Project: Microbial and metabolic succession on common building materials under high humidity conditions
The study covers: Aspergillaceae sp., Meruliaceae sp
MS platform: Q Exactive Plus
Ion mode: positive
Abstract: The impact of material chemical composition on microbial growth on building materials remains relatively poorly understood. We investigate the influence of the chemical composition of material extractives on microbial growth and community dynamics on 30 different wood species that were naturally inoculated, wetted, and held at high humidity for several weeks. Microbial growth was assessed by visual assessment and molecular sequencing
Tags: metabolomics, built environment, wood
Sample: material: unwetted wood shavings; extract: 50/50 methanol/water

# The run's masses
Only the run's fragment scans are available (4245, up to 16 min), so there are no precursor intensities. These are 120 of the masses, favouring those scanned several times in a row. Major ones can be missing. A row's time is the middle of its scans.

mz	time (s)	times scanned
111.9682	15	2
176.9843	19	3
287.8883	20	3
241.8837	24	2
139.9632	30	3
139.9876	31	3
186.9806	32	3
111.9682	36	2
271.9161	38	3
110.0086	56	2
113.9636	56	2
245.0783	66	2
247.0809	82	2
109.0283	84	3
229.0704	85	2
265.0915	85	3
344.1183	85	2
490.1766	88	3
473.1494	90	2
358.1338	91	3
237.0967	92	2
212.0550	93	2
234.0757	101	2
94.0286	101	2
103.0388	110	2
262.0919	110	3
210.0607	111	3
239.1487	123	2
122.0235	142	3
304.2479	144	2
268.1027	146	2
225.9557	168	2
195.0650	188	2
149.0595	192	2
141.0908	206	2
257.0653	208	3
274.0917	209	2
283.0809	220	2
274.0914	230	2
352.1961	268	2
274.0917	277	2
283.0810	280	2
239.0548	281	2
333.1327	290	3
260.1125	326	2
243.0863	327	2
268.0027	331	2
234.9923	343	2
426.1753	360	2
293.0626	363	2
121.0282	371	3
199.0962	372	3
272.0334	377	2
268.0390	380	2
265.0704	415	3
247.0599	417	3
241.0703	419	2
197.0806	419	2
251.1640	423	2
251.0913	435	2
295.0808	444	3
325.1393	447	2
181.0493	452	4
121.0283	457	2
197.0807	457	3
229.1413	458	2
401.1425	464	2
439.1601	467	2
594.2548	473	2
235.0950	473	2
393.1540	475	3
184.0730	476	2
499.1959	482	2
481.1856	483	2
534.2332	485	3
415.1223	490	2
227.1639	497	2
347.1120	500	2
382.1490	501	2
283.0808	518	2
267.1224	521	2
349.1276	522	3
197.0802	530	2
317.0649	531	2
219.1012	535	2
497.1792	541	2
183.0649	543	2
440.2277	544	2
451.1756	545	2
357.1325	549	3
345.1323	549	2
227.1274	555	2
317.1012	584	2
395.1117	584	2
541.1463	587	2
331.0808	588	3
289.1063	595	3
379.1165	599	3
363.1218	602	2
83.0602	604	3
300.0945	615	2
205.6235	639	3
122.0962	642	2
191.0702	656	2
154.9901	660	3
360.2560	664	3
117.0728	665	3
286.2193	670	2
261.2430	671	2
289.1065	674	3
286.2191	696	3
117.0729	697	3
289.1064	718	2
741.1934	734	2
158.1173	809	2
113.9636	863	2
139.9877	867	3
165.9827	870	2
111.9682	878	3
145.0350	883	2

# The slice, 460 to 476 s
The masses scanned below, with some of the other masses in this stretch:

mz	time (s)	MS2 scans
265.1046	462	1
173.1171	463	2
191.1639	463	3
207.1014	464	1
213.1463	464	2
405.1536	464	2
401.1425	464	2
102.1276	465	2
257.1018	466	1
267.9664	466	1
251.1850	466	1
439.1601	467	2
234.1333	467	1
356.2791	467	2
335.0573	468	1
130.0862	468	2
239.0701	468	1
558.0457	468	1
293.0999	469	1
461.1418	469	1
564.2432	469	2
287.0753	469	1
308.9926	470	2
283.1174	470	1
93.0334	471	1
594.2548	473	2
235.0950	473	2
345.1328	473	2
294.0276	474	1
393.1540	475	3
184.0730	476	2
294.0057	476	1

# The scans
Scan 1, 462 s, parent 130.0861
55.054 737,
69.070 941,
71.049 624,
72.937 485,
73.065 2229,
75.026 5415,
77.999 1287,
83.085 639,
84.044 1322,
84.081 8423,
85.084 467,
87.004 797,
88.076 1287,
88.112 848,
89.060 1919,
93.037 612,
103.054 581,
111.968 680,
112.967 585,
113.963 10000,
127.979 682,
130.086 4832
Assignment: Likely formula C6H11NO2 ([M+H]+, ion C6H12NO2+).

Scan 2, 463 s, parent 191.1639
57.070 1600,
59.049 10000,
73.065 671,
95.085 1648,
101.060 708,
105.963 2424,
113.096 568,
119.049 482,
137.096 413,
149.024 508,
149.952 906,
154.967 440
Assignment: Likely formula C10H22O3 ([M+H]+, ion C10H23O3+). Estimated probability 0.88. Likely class: Organooxygen compounds.
Fragment ions: 57.070: C4H9+; 59.049: C3H7O+; 73.065: C4H9O+; 95.085: C7H11+; 101.060: C5H9O2+; 113.096: C7H13O+

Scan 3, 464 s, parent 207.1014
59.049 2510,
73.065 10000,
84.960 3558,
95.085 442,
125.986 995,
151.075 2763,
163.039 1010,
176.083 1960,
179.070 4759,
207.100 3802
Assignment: The ion is C12H15O3+. Estimated probability 0.92.
Fragment ions: 59.049: C3H7O+; 73.065: C4H9O+; 95.085: C7H11+; 151.075: C9H11O2+ (C3H4O lost); 163.039: C9H7O3+ (C3H8 lost); 176.083: C11H12O2+•; 179.070: C10H11O3+ (C2H4 lost); 207.100: precursor

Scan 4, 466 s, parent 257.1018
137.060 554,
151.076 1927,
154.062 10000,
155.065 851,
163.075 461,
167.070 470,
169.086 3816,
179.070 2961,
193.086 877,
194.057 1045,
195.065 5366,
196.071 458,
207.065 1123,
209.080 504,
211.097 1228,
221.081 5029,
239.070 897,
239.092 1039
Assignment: Likely formula C12H16O6 ([M+H]+, ion C12H17O6+). Estimated probability 0.99. Likely class: Organooxygen compounds.
Candidates for C12H16O6 [M+H]+, with the chance of each: COc1cc(C(=O)C(O)CO)cc(OC)c1OC (in silico) 0.12; other 0.88
Fragment ions: 137.060: C8H9O2+; 151.076: C9H11O2+; 154.062: C8H10O3+•; 163.075: C10H11O2+ (C2H6O4 lost); 167.070: C9H11O3+ (C3H6O3 lost); 169.086: C9H13O3+ (C3H4O3 lost); 179.070: C10H11O3+ (C2H6O3 lost); 193.086: C11H13O3+ (CH2O2 + H2O lost); 194.057: C10H10O4+•; 195.065: C10H11O4+ (C2H6O2 lost); 207.065: C11H11O4+; 209.080: C11H13O4+ (CH4O2 lost); 211.097: C11H15O4+ (CH2O2 lost); 221.081: C12H13O4+ (2 H2O lost); 239.092: C12H15O5+ (H2O lost)

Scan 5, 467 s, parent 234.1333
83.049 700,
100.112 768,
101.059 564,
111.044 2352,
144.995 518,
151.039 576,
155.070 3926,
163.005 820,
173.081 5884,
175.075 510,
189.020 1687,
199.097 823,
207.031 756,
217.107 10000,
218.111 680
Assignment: The ion is C10H20NO5+. Estimated probability 1.00.
Fragment ions: 83.049: C5H7O+; 101.059: C5H9O2+; 111.044: C6H7O2+; 155.070: C8H11O3+; 173.081: C8H13O4+ (C2H7NO lost); 199.097: C10H15O4+ (H2O + NH3 lost); 217.107: C10H17O5+ (NH3 lost)

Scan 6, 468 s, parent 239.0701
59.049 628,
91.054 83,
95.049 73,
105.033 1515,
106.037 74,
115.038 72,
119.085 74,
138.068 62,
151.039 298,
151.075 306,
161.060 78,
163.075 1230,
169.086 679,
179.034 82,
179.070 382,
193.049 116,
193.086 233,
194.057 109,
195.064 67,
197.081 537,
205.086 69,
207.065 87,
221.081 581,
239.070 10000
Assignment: Ion formula probably C15H11O3+.

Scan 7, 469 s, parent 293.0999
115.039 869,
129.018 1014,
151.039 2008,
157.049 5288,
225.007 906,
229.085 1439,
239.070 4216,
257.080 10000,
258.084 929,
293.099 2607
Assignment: Likely formula C15H16O6 ([M+H]+, ion C15H17O6+). Estimated probability 0.99.
Candidates for C15H16O6 [M+H]+, with the chance of each: Altenuene, COc1cc(O)c2c(c1)C1=CC(O)C(O)CC1(C)OC2=O 0.12; other 0.88
Fragment ions: 115.039: C5H7O3+; 129.018: C5H5O4+; 151.039: C8H7O3+; 157.049: C7H9O4+; 229.085: C14H13O3+ (CH2O2 + H2O lost); 239.070: C15H11O3+ (3 H2O lost); 257.080: C15H13O4+ (2 H2O lost); 293.099: precursor

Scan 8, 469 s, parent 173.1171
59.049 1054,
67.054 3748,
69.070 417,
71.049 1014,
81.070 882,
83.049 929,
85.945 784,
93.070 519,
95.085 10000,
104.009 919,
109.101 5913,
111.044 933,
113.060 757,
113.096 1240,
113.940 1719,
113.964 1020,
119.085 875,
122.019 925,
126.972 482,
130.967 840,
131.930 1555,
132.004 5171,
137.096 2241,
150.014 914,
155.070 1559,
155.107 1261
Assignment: Likely formula C9H16O3 ([M+H]+, ion C9H17O3+). Estimated probability 0.97.
Fragment ions: 59.049: C3H7O+; 67.054: C5H7+; 69.070: C5H9+; 71.049: C4H7O+; 81.070: C6H9+ (C3H8O3 lost); 83.049: C5H7O+ (C4H10O2 lost); 93.070: C7H9+; 95.085: C7H11+ (C2H6O3 lost); 109.101: C8H13+ (CH2O2 + H2O lost); 111.044: C6H7O2+; 113.060: C6H9O2+ (C3H8O lost); 113.096: C7H13O+ (C2H4O2 lost); 119.085: C9H11+ (3 H2O lost); 137.096: C9H13O+ (2 H2O lost); 155.107: C9H15O2+ (H2O lost)

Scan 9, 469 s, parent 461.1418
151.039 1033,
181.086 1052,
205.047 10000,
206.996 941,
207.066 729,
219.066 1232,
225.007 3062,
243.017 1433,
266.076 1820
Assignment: Likely formula C21H26O10 ([M+Na]+, ion C21H26NaO10+). This ion alone may not settle the call. Estimated probability 0.86.
Fragment ions: 151.039: C8H7O3+; 181.086: C10H13O3+; 205.047: C9H10NaO4+; 207.066: C11H11O4+; 219.066: C12H11O4+; 266.076: C11H15NaO6+•

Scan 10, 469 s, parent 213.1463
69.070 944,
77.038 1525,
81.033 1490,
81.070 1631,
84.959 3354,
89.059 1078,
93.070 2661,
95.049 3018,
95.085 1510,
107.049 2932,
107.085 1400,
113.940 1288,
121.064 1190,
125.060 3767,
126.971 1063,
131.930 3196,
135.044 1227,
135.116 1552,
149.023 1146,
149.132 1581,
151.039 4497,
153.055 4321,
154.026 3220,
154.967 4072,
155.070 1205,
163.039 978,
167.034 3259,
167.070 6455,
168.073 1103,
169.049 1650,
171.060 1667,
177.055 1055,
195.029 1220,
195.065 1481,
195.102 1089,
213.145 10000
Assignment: Ion formula probably C10H22NaO3+. This ion alone may not settle the call. Much of the strong signal is not assigned to this ion.

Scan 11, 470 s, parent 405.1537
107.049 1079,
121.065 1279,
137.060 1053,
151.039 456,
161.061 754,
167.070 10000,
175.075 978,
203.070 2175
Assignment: The ion is C21H25O8+. Estimated probability 1.00.
Fragment ions: 107.049: C7H7O+; 121.065: C8H9O+; 137.060: C8H9O2+; 151.039: C8H7O3+; 167.070: C9H11O3+; 175.075: C11H11O2+; 203.070: C12H11O3+

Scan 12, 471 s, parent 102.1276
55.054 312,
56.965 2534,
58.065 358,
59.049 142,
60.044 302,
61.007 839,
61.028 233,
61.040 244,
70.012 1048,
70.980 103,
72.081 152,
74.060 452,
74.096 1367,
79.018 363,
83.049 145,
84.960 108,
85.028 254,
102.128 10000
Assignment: The ion is C6H16N+.

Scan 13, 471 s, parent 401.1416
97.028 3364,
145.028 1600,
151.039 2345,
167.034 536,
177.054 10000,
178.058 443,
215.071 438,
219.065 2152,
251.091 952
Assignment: Ion formula probably C18H25O10+. Estimated probability 0.51.
Fragment ions: 97.028: C5H5O2+; 145.028: C9H5O2+; 151.039: C8H7O3+; 167.034: C8H7O4+; 177.054: C10H9O3+; 215.071: C13H11O3+; 219.065: C12H11O4+; 251.091: C13H15O5+

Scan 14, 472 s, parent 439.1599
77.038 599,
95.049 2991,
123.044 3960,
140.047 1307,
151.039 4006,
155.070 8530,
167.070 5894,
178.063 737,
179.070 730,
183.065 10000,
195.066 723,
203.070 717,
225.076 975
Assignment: Elutes with scan 9, and the two masses fit one molecule, C21H26O10, as [M+Na]+ there and [M+H]+ here. That would make the ion C21H27O10+.
Candidates for C21H26O10 [M+H]+, with the chance of each: COc1cc(C(O)C(CO)Oc2c(OC)cc(C(=O)CO)cc2OC)cc(OC)c1O (in silico) 0.19; other 0.81
Fragment ions: 77.038: C6H5+; 95.049: C6H7O+; 123.044: C7H7O2+; 140.047: C7H8O3+•; 151.039: C8H7O3+; 155.070: C8H11O3+; 167.070: C9H11O3+; 179.070: C10H11O3+; 183.065: C9H11O4+; 203.070: C12H11O3+; 225.076: C11H13O5+

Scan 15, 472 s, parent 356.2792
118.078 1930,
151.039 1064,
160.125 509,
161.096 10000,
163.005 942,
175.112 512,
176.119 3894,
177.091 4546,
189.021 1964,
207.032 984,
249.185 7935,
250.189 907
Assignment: [M+NH4]+ of C20H34O4; best candidate, uncertain: 1,4-bis(2-tert-butylperoxypropan-2-yl)benzene, CC(C)(C)OOC(C)(C)c1ccc(C(C)(C)OOC(C)(C)C)cc1. Estimated probability 0.55.
Candidates for C20H34O4 [M+NH4]+, with the chance of each: 1,4-bis(2-tert-butylperoxypropan-2-yl)benzene, CC(C)(C)OOC(C)(C)c1ccc(C(C)(C)OOC(C)(C)C)cc1 0.55; other 0.45
Fragment ions: 118.078: C9H10+•; 151.039: C8H7O3+; 161.096: C11H13O+; 175.112: C12H15O+; 176.119: C12H16O+•; 177.091: C11H13O2+

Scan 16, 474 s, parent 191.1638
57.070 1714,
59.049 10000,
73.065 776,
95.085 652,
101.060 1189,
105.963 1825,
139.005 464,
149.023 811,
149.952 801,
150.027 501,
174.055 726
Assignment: Likely formula C10H22O3 ([M+H]+, ion C10H23O3+). Estimated probability 0.91. Likely class: Organooxygen compounds.
Candidates for C10H22O3 [M+H]+, with the chance of each: 1-(1-butoxypropan-2-yloxy)propan-2-ol, CCCCOCC(C)OCC(C)O 0.20; 2-(2-butoxypropoxy)propan-1-ol, CCCCOC(C)COC(C)CO 0.04; other 0.76
Fragment ions: 57.070: C4H9+; 59.049: C3H7O+; 73.065: C4H9O+; 95.085: C7H11+; 101.060: C5H9O2+

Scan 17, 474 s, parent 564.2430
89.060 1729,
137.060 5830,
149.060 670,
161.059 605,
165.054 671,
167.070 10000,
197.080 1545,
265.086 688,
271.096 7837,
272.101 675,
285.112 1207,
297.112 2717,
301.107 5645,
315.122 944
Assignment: Likely formula C28H34O11 ([M+NH4]+, ion C28H38NO11+). Estimated probability 0.98.
Fragment ions: 89.060: C4H9O2+; 137.060: C8H9O2+; 149.060: C9H9O2+; 161.059: C10H9O2+; 165.054: C9H9O3+; 167.070: C9H11O3+; 197.080: C10H13O4+; 265.086: C17H13O3+; 271.096: C16H15O4+; 285.112: C17H17O4+; 297.112: C18H17O4+; 301.107: C17H17O5+; 315.122: C18H19O5+

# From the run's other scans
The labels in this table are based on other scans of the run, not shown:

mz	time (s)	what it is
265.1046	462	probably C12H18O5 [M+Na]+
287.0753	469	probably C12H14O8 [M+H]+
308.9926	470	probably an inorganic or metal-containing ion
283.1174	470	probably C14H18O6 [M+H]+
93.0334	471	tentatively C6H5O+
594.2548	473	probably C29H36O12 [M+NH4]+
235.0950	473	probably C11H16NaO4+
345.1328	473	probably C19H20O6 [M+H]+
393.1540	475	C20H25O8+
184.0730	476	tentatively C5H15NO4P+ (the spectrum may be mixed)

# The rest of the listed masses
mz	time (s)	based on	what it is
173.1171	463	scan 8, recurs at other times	probably C9H16O3 [M+H]+ (perhaps background, or a peak's tail)
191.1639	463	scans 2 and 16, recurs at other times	probably C10H22O3 [M+H]+ (perhaps background, or a peak's tail)
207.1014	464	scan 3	C12H15O3+
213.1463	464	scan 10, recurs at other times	tentatively C10H22NaO3+ (the spectrum may be mixed) (perhaps background, or a peak's tail)
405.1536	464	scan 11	C21H25O8+
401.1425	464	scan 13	tentatively C18H25O10+
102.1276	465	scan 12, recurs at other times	probably C6H16N+ (perhaps background, or a peak's tail)
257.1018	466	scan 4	probably C12H16O6 [M+H]+
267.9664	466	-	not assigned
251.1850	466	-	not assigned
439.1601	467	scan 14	probably C21H26O10 [M+H]+
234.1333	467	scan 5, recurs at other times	C10H20NO5+ (perhaps background, or a peak's tail)
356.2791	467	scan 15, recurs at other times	tentatively 1,4-bis(2-tert-butylperoxypropan-2-yl)benzene, C20H34O4 [M+NH4]+, usually a lab contaminant (perhaps background, or a peak's tail)
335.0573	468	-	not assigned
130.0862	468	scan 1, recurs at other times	probably C6H11NO2 [M+H]+ (perhaps background, or a peak's tail)
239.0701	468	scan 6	tentatively C15H11O3+
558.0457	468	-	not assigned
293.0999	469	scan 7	probably C15H16O6 [M+H]+
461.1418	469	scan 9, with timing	probably [M+Na]+ of the molecule that gives 439.1601 (C21H26O10)
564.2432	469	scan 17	probably C28H34O11 [M+NH4]+
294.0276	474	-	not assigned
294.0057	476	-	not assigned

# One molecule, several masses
- At 467 s, 2 masses probably come from one molecule, C21H26O10: 439.1601 [M+H]+ and 461.1418 [M+Na]+.